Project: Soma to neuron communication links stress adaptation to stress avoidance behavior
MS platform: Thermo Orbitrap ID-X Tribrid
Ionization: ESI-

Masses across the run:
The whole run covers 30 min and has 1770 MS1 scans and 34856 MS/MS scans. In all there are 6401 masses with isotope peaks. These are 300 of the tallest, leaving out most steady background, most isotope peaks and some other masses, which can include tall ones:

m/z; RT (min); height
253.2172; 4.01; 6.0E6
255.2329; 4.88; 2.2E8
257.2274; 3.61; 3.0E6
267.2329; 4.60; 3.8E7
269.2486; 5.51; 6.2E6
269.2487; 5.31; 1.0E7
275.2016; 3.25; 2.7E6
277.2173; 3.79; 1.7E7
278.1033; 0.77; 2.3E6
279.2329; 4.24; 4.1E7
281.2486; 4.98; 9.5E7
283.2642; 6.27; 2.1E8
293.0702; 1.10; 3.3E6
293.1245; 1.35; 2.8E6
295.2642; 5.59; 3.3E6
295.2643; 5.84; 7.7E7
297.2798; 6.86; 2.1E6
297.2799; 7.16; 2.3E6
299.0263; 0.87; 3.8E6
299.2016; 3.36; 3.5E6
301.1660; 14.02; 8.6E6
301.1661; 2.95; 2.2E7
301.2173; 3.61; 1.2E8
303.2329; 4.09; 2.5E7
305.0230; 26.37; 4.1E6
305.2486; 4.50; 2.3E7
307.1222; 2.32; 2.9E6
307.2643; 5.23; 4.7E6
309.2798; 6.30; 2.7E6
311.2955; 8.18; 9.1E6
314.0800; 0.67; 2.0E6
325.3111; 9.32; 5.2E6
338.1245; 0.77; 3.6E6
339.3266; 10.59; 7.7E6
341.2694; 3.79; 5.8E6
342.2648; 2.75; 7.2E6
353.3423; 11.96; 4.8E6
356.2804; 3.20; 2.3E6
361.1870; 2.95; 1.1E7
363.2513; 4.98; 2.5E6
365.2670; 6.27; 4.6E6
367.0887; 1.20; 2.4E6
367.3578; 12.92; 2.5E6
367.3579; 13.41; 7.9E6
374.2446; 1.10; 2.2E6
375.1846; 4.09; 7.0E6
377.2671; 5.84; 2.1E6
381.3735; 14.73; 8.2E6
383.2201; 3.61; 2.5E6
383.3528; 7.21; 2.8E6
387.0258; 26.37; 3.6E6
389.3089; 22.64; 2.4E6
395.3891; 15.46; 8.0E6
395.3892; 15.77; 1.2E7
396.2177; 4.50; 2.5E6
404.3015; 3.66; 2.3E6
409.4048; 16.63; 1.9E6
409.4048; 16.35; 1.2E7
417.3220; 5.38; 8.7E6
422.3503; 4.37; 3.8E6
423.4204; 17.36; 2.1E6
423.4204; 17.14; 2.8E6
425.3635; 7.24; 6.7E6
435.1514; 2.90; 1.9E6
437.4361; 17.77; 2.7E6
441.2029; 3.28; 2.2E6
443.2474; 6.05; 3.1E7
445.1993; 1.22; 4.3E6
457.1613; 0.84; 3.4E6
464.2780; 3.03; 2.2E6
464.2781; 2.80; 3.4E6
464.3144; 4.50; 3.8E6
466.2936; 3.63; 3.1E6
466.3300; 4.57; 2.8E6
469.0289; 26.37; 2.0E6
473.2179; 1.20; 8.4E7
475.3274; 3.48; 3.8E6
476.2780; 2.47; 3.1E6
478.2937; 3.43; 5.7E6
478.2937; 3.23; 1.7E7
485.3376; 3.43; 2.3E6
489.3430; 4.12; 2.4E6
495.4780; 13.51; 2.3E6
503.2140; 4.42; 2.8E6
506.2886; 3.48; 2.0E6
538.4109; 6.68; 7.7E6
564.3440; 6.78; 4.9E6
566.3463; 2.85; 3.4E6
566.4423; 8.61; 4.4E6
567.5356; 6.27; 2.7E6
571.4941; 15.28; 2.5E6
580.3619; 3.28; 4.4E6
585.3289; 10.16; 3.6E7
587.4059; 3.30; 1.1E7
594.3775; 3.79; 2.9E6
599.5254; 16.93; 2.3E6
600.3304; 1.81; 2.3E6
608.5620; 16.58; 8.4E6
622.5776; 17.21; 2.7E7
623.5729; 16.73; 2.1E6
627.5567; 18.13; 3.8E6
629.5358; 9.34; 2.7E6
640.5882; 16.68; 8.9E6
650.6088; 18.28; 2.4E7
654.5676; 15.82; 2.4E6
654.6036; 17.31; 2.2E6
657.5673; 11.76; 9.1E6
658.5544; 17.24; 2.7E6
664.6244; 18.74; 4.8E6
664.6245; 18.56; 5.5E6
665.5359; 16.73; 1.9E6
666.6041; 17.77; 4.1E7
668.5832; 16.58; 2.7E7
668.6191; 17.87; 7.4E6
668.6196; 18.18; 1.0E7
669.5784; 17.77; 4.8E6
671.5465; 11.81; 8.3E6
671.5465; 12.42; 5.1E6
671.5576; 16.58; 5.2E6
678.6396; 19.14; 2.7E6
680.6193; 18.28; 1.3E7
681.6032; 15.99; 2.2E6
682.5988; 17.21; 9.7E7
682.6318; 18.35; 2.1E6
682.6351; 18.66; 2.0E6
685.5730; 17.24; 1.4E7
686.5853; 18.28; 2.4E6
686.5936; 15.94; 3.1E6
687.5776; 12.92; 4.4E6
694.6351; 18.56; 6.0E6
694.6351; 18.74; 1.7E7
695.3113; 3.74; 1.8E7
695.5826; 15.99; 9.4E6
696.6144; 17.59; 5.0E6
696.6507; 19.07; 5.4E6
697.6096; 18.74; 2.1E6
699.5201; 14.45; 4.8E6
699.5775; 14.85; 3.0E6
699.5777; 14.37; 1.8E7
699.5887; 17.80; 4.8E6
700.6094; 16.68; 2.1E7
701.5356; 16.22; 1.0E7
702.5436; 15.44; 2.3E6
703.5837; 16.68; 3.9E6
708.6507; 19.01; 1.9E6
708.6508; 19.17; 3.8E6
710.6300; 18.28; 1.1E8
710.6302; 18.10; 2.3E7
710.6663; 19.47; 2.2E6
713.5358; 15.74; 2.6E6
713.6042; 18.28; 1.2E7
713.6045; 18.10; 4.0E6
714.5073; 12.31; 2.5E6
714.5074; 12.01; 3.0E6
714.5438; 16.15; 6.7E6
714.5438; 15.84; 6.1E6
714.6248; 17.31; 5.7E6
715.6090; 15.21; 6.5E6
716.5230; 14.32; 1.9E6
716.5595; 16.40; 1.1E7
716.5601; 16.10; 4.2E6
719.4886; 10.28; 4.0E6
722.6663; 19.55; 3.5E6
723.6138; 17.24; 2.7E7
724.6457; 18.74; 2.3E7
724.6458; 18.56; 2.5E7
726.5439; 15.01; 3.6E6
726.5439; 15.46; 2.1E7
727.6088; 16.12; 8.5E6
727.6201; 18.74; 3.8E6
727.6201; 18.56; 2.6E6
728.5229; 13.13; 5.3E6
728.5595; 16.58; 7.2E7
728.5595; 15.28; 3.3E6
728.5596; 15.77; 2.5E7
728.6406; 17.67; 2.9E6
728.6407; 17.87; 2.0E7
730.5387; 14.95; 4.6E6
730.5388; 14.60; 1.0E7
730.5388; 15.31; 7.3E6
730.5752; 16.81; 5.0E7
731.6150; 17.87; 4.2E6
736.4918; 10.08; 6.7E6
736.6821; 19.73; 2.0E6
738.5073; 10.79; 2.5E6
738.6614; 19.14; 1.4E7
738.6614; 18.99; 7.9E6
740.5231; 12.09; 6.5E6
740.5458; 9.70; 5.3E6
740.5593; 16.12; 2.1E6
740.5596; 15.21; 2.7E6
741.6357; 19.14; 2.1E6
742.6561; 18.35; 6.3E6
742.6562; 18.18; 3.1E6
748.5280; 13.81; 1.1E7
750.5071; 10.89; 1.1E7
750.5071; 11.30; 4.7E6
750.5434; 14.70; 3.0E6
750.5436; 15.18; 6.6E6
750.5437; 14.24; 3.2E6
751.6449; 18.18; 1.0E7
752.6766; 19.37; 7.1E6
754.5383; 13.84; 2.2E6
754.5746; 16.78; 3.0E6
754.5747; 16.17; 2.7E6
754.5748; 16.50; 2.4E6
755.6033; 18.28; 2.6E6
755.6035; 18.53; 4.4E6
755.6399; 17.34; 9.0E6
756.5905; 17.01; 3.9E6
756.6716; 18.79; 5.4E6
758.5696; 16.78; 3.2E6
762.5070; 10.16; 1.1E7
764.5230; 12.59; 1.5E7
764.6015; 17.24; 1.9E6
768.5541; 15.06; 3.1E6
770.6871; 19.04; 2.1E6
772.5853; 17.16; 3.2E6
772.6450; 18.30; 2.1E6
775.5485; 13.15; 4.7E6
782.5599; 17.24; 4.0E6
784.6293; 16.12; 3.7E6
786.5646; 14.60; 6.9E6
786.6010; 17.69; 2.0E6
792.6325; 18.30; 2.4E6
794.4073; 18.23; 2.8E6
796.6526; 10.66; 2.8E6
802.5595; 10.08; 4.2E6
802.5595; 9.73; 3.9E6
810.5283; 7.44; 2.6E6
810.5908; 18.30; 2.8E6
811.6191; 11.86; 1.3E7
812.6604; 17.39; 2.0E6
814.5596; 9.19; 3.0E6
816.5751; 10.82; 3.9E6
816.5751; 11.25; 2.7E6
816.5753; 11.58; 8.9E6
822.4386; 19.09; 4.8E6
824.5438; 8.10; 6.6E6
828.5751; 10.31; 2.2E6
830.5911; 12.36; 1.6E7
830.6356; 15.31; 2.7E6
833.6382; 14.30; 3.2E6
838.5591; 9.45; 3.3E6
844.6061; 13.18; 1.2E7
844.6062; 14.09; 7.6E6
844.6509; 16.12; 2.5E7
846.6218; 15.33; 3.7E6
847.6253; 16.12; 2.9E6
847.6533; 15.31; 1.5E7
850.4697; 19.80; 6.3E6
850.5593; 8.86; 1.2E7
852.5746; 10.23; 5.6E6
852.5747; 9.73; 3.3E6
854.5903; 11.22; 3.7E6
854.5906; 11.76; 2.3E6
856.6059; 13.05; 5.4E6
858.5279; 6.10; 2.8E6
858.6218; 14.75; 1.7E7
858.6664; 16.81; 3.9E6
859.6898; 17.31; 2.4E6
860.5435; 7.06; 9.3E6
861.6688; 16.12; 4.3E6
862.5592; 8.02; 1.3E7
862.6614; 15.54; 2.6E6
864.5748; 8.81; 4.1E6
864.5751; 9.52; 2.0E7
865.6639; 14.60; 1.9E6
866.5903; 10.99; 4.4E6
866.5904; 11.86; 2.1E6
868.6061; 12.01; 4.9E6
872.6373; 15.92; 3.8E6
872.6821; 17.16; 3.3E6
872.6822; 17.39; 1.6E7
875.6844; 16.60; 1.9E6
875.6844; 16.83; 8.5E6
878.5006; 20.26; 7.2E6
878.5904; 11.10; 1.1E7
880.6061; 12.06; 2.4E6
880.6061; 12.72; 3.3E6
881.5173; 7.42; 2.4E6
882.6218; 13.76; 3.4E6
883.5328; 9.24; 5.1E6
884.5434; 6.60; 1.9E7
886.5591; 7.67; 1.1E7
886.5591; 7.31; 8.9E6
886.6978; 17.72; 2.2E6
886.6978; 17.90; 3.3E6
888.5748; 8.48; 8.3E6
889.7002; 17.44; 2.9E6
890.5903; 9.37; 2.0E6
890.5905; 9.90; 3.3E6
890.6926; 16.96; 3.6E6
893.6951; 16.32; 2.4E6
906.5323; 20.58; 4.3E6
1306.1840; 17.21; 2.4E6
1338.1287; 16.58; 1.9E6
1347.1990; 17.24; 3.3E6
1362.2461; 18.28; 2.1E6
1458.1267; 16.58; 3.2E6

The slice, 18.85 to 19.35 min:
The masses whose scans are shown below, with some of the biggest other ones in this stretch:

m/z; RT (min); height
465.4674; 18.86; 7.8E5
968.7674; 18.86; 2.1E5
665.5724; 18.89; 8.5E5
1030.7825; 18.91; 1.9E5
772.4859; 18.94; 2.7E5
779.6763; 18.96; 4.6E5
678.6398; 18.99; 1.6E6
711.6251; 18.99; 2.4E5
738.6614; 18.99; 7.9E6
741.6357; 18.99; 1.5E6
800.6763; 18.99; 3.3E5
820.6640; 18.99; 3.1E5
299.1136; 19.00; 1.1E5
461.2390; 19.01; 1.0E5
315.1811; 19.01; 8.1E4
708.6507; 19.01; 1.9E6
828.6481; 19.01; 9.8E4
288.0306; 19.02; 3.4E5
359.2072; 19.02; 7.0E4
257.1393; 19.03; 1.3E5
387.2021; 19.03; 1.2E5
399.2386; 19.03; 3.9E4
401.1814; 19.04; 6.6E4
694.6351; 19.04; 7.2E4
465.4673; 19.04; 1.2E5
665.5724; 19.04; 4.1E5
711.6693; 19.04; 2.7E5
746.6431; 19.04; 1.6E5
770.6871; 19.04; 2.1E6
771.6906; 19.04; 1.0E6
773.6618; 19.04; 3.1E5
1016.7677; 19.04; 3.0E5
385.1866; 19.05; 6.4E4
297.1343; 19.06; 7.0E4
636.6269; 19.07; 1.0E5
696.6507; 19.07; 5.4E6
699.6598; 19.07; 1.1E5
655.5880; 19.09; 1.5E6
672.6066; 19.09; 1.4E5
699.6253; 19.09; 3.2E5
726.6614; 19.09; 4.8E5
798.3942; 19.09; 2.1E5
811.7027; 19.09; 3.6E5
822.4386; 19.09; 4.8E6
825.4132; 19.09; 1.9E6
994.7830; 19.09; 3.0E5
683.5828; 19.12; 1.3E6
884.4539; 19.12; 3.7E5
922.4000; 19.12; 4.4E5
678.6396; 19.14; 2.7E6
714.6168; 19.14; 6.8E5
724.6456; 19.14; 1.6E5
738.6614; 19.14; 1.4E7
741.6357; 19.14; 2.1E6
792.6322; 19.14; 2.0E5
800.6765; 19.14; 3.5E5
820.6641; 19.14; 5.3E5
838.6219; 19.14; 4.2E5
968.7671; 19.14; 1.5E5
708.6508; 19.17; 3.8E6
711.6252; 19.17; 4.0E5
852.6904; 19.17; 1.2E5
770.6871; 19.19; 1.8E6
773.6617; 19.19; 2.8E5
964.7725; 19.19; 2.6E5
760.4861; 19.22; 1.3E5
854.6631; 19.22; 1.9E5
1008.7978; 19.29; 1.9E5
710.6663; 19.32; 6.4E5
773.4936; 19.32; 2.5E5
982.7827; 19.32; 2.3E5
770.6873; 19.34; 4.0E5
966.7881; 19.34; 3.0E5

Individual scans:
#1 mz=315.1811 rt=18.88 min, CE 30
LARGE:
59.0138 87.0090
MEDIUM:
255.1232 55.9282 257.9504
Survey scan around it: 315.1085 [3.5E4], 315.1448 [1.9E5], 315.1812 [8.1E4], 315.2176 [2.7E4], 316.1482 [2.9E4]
The ion is C16H27O6-.
Peak assignments:
  59.0138 C2H3O2-
  87.0090 C3H3O3-
  255.1232 C13H19O5- loss of C3H8O

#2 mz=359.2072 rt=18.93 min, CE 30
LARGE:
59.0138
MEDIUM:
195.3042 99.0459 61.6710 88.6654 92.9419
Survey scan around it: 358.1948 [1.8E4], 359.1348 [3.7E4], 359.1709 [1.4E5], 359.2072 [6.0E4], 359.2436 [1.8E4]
The ion is C18H31O7-. The spectrum may be mixed.
Peak assignments:
  59.0138 C2H3O2-
  99.0459 C5H7O2-

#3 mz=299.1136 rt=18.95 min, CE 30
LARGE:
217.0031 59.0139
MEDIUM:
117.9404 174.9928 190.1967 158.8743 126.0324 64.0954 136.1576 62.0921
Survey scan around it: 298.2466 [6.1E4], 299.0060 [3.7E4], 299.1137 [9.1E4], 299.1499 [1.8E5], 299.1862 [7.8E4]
Ion formula probably C14H19O7-. This scan alone may not settle the call. The spectrum may be mixed.

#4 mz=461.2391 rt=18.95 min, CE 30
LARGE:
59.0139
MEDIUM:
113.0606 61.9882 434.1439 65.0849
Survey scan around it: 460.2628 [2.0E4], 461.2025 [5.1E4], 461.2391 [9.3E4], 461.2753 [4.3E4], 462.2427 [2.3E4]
Ion formula probably C22H37O10-. The spectrum may be mixed.
Peak assignments:
  59.0139 C2H3O2-
  113.0606 C6H9O2-

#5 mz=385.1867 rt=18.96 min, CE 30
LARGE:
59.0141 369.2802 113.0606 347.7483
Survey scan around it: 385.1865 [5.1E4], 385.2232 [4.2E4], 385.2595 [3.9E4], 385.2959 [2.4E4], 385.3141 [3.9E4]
Ion formula probably C19H29O8-. This scan alone may not settle the call. The spectrum may be mixed.
Peak assignments:
  59.0141 C2H3O2-
  113.0606 C6H9O2-

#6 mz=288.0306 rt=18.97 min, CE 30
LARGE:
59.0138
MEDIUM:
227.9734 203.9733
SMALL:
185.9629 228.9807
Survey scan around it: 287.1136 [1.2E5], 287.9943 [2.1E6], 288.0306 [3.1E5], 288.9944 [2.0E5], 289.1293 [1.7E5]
Tentative formulas, best first: C7H15NO7PS-, score 0.09. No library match. The spectrum may be mixed.

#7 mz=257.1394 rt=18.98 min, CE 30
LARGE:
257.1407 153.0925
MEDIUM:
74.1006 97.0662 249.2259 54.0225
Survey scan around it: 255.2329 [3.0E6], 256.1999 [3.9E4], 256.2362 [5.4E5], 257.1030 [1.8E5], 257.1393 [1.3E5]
Ion formula probably C13H21O5-. The spectrum may be mixed.
Peak assignments:
  97.0662 C6H9O-
  153.0925 C9H13O2-
  257.1407 precursor

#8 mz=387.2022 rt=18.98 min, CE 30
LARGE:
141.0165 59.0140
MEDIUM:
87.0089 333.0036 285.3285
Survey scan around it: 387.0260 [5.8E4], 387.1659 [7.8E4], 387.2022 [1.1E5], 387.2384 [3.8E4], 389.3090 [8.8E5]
Ion formula probably C19H31O8-. Some main peaks are unassigned, so the spectrum may be mixed. The spectrum may be mixed.

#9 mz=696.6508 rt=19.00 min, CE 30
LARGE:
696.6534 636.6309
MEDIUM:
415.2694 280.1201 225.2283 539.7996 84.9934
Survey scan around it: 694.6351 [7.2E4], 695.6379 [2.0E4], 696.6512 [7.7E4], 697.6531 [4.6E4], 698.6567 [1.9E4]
Tentatively the lipid Cer 42:0;O2 (C42H85NO3, [M+HCOO]-).
Peak assignments:
  84.9934 C3HO3-
  636.6309 C41H82NO3- loss of C2H4O2
  696.6534 precursor

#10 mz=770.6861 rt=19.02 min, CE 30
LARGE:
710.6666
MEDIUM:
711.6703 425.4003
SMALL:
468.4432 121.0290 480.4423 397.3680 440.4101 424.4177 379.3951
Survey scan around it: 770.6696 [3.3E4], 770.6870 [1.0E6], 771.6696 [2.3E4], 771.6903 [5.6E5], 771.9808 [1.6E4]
C46H92NO7-; most likely C44H89NO5 as [M+CH3COO]-. No structure assigned. Likely class: Sphingolipids.
Peak assignments:
  121.0290 C7H5O2-
  397.3680 C25H49O3-
  425.4003 C27H53O3-
  468.4432 C29H58NO3-
  480.4423 C30H58NO3-
  710.6666 C44H88NO5- loss of C2H4O2

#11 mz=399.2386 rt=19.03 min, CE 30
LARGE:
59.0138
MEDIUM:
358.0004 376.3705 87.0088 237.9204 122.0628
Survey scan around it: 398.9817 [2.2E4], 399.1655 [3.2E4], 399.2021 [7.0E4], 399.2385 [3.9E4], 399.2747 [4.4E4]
Ion formula probably C21H35O7-. Some main peaks are unassigned, so the spectrum may be mixed. The spectrum may be mixed.

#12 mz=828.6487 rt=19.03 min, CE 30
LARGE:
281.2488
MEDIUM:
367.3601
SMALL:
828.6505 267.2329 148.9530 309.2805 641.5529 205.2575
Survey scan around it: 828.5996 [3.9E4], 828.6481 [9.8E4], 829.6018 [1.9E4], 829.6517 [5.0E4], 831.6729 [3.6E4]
C47H91NO8P-; most likely C47H92NO8P as [M-H]-. No structure assigned. Likely class: Glycerophospholipids.
Peak assignments:
  267.2329 C17H31O2-
  281.2488 C18H33O2-
  309.2805 C20H37O2-
  828.6505 precursor

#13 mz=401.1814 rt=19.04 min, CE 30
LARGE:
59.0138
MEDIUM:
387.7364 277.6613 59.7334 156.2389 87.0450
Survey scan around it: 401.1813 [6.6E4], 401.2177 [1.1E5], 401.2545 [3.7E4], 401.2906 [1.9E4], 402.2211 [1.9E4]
The ion is C19H29O9-. The spectrum may be mixed.
Peak assignments:
  59.0138 C2H3O2-
  87.0450 C4H7O2-

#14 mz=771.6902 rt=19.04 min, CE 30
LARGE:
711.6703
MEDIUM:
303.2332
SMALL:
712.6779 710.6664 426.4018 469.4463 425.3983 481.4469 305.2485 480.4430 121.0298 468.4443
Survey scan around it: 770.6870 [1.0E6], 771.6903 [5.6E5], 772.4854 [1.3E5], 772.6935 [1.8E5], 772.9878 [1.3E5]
The ion is C46H92NO7-. What was isolated is the M+1 isotope of that ion.

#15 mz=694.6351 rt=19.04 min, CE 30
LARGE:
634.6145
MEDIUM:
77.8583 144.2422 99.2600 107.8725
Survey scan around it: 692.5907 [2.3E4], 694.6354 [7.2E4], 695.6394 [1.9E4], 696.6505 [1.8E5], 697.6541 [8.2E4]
The ion is C43H84NO5-. This scan alone may not settle the call. Some main peaks are unassigned, so the spectrum may be mixed.

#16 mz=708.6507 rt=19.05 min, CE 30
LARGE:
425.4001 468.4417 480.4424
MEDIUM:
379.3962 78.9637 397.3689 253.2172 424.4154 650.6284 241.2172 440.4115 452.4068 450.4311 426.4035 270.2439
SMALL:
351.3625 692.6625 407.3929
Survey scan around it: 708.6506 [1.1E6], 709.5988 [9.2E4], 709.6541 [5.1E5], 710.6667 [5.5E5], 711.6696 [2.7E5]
The ion is C44H86NO5-.
Peak assignments:
  241.2172 C15H29O2-
  253.2172 C16H29O2-
  270.2439 C16H32NO2-
  351.3625 C24H47O-
  397.3689 C25H49O3-
  424.4154 C27H54NO2-
  425.4001 C27H53O3-
  440.4115 C27H54NO3-
  450.4311 C29H56NO2-
  468.4417 C29H58NO3-
  480.4424 C30H58NO3-

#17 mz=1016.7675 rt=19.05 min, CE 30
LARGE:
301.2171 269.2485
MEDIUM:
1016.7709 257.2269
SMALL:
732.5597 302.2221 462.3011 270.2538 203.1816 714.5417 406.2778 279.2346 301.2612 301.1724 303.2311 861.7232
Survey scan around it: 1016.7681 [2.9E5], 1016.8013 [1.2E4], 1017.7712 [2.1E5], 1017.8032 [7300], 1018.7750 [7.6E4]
C60H107NO9P-; most likely C60H108NO9P as [M-H]-. No structure assigned. Likely class: Glycerophospholipids.
Possible structures for C60H108NO9P [M-H]- (probability):
  50% CCC=CCC=CCC=CCC=CCC=CCCCC(=O)OC(COC(=O)CCCCCCCCCCCCCCCC)COP(=O)(O)OCCNC(=O)CCCCCCCCCCCCCCCCC
  15% CCC=CCC=CCC=CCC=CCC=CCCCC(=O)OCC(COP(=O)(O)OCCNC(=O)CCCCCCCCCCCCCCCCC)OC(=O)CCCCCCCCCCCCCCCC
  35% none of these
Peak assignments:
  257.2269 C19H29-
  269.2485 C17H33O2-
  301.2171 C20H29O2-
  462.3011 C30H40NO3-
  1016.7709 precursor

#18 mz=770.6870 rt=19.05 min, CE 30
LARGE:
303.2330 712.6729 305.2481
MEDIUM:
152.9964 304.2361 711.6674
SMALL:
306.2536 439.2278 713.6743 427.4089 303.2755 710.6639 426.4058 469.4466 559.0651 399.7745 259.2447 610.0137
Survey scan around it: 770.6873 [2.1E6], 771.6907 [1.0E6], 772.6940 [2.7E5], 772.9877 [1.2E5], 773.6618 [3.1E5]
C46H92NO7-; most likely C44H89NO5 as [M+CH3COO]-. No structure assigned. Likely class: Sphingolipids. This scan alone may not settle the call.
Peak assignments:
  303.2330 C20H31O2-
  305.2481 C20H33O2-

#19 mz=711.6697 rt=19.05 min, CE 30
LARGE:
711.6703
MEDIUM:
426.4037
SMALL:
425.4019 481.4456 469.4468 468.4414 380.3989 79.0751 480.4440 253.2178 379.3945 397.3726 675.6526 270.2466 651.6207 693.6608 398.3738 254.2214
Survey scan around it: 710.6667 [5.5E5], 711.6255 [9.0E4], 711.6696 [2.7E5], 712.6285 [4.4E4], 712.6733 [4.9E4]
The ion is C44H88NO5-. What was isolated is the M+1 isotope of that ion.

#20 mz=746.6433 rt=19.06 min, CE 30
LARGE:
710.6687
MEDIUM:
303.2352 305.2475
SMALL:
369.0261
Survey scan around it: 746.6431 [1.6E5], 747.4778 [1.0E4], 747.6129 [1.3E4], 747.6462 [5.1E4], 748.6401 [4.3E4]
Comes out with scan 10, and together they fit one molecule, C44H89NO5, as [M+CH3COO]- there and [M+Cl]- here. Likely the lipid Cer 44:0;O4 (C44H89NO5, [M+Cl]-). This scan alone may not settle the call.
Peak assignments:
  710.6687 C44H88NO5- loss of HCl

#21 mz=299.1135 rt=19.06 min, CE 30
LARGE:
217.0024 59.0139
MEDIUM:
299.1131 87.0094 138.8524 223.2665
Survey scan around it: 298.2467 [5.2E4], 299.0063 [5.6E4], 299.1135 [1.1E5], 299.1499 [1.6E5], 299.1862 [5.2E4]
Ion formula probably C14H19O7-. This scan alone may not settle the call. The spectrum may be mixed.

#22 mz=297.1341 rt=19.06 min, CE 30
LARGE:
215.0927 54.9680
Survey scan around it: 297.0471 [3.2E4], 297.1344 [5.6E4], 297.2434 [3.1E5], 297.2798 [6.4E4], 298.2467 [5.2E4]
The ion is C15H21O6-. This scan alone may not settle the call. The spectrum may be mixed.
Peak assignments:
  215.0927 C10H15O5- loss of C5H6O

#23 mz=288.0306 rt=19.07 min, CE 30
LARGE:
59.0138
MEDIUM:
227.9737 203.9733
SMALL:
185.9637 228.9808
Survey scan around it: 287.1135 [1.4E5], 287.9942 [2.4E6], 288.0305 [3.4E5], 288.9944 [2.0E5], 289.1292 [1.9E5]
Tentative formulas, best first: C11H12Cl2N3O2-, score 0.09. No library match. The spectrum may be mixed.

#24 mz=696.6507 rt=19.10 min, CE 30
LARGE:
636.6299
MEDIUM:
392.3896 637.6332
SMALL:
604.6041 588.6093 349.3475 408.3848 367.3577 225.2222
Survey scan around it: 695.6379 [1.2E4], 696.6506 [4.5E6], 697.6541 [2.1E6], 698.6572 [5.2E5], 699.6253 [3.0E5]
Lipid Cer 41:0;O2 (C41H83NO3, [M+CH3COO]-); chains and positions are not fixed.
Peak assignments:
  349.3475 C24H45O-
  367.3577 C24H47O2-
  392.3896 C26H50NO-
  408.3848 C26H50NO2-
  588.6093 C40H78NO-
  604.6041 C40H78NO2- loss of C3H8O3
  636.6299 C41H82NO3- loss of C2H4O2

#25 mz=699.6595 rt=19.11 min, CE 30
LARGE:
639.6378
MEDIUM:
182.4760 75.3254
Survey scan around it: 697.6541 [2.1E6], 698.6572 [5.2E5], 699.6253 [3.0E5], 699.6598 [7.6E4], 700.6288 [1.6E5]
Reads as inorganic or metal-containing ion. This scan alone may not settle the call. The spectrum may be mixed.

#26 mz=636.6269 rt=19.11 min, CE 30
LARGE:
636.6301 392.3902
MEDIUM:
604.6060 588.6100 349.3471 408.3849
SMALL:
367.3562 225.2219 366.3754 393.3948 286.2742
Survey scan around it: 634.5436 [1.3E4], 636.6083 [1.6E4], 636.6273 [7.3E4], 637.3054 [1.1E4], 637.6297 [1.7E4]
Lipid Cer 41:0;O2 (C41H83NO3, [M-H]-); chains and positions are not fixed.
Peak assignments:
  225.2219 C15H29O-
  286.2742 C17H36NO2-
  349.3471 C24H45O-
  392.3902 C26H50NO-
  408.3849 C26H50NO2-
  588.6100 C40H78NO- loss of CH4O2
  636.6301 precursor

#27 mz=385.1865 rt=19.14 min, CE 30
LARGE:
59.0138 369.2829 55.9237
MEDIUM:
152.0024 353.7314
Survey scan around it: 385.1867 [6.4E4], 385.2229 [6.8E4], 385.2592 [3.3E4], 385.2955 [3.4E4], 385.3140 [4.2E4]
Ion formula probably C19H29O8-. This scan alone may not settle the call. Some main peaks are unassigned, so the spectrum may be mixed. The spectrum may be mixed.

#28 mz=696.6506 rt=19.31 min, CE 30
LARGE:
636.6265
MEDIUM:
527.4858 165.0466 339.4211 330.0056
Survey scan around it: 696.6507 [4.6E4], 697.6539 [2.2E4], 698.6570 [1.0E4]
Ion formula probably C43H86NO5-. Some main peaks are unassigned, so the spectrum may be mixed.

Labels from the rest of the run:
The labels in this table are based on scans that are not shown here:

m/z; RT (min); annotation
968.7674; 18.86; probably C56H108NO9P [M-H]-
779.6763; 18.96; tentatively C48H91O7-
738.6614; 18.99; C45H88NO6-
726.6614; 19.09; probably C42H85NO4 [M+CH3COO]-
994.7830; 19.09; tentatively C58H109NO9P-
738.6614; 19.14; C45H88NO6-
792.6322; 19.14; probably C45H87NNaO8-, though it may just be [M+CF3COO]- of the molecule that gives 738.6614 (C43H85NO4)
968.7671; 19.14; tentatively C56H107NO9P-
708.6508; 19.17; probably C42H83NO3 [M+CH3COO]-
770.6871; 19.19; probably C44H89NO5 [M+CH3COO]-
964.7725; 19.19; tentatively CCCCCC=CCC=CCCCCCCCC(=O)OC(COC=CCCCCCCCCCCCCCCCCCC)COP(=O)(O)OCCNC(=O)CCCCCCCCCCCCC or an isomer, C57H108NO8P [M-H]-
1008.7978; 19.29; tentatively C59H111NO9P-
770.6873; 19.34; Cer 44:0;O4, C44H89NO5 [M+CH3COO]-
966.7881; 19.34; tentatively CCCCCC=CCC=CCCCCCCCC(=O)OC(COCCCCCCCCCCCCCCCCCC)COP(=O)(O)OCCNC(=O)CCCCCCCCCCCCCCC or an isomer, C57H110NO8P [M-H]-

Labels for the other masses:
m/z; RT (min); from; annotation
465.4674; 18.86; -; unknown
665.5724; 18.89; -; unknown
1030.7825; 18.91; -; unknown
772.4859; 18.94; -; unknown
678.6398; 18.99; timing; probably [M-H]- of the molecule that gives 738.6614 (C43H85NO4)
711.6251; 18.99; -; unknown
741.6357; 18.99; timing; probably [M+NO3]- of the molecule that gives 738.6614 (C43H85NO4)
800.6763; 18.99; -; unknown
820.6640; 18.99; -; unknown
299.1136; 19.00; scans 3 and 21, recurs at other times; tentatively C14H19O7- (the spectrum may be mixed) (perhaps background, or a peak's tail)
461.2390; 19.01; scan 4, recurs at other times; tentatively C22H37O10- (the spectrum may be mixed) (perhaps background, or a peak's tail)
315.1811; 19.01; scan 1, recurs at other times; C16H27O6- (perhaps background, or a peak's tail)
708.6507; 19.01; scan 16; C44H86NO5-
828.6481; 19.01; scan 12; probably C47H92NO8P [M-H]-
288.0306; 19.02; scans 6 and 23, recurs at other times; unknown (perhaps background, or a peak's tail)
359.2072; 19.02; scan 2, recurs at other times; C18H31O7- (the spectrum may be mixed) (perhaps background, or a peak's tail)
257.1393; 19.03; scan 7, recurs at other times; tentatively C13H21O5- (the spectrum may be mixed) (perhaps background, or a peak's tail)
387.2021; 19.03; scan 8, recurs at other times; tentatively C19H31O8- (the spectrum may be mixed) (perhaps background, or a peak's tail)
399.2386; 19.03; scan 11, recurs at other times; tentatively C21H35O7- (the spectrum may be mixed) (perhaps background, or a peak's tail)
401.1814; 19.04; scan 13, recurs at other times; C19H29O9- (the spectrum may be mixed) (perhaps background, or a peak's tail)
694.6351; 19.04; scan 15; probably C43H84NO5- (the spectrum may be mixed)
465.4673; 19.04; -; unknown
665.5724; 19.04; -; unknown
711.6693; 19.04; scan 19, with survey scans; probably an isotope peak of 710.6648
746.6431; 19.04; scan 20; likely Cer 44:0;O4, C44H89NO5 [M+Cl]-
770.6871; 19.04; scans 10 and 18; probably C44H89NO5 [M+CH3COO]-
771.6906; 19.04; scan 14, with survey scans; probably an isotope peak of 770.6871
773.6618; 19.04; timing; probably [M+NO3]- of the molecule that gives 746.6431 (likely Cer 44:0;O4)
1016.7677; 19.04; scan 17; probably C60H108NO9P [M-H]-
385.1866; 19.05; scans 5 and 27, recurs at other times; tentatively C19H29O8- (the spectrum may be mixed) (perhaps background, or a peak's tail)
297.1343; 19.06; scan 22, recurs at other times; probably C15H21O6- (the spectrum may be mixed) (perhaps background, or a peak's tail)
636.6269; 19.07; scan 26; Cer 41:0;O2, C41H83NO3 [M-H]-
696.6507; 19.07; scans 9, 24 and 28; Cer 41:0;O2, C41H83NO3 [M+CH3COO]-
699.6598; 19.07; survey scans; probably an isotope peak of 696.6507
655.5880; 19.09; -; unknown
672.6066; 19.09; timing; probably [M+Cl]- of the molecule that gives 696.6507 (Cer 41:0;O2)
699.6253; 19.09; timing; probably [M+NO3]- of the molecule that gives 696.6507 (Cer 41:0;O2)
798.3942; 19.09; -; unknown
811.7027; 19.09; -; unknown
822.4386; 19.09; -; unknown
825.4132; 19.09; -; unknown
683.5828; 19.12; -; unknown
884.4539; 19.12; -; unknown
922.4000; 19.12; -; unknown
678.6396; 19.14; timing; probably [M-H]- of the molecule that gives 738.6614 (C43H85NO4)
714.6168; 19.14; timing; probably [M+Cl]- of the molecule that gives 738.6614 (C43H85NO4)
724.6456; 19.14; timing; probably [M+HCOO]- of the molecule that gives 738.6614 (C43H85NO4)
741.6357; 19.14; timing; probably [M+NO3]- of the molecule that gives 738.6614 (C43H85NO4)
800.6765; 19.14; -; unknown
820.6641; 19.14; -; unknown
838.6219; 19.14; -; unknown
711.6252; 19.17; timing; probably [M+NO3]- of the molecule that gives 708.6508 (C42H83NO3)
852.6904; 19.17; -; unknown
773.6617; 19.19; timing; probably [M+NO3]- of the molecule that gives 770.6871 (C44H89NO5)
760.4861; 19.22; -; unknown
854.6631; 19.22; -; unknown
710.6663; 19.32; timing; probably [M-H]- of the molecule that gives 770.6873 (Cer 44:0;O4)
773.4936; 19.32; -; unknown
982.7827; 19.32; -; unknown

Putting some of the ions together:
- At 18.99 min, 3 masses probably come from one molecule, C43H85NO4: 738.6614 [M+CH3COO]-, 678.6398 [M-H]- and 741.6357 [M+NO3]-.
- At 19.04 min, 2 masses probably come from one molecule, likely Cer 44:0;O4 (C44H89NO5): 746.6431 [M+Cl]- and 773.6618 [M+NO3]-.
- At 19.07 min, 3 masses probably come from one molecule, Cer 41:0;O2 (C41H83NO3): 696.6507 [M+CH3COO]-, 672.6066 [M+Cl]- and 699.6253 [M+NO3]-.
- At 19.14 min, 5 masses probably come from one molecule, C43H85NO4: 738.6614 [M+CH3COO]-, 678.6396 [M-H]-, 724.6456 [M+HCOO]-, 714.6168 [M+Cl]- and 741.6357 [M+NO3]-.
- At 19.17 min, 2 masses probably come from one molecule, C42H83NO3: 708.6508 [M+CH3COO]- and 711.6252 [M+NO3]-.
- At 19.19 min, 2 masses probably come from one molecule, C44H89NO5: 770.6871 [M+CH3COO]- and 773.6617 [M+NO3]-.
- At 19.34 min, 2 masses probably come from one molecule, Cer 44:0;O4 (C44H89NO5): 770.6873 [M+CH3COO]- and 710.6663 [M-H]-.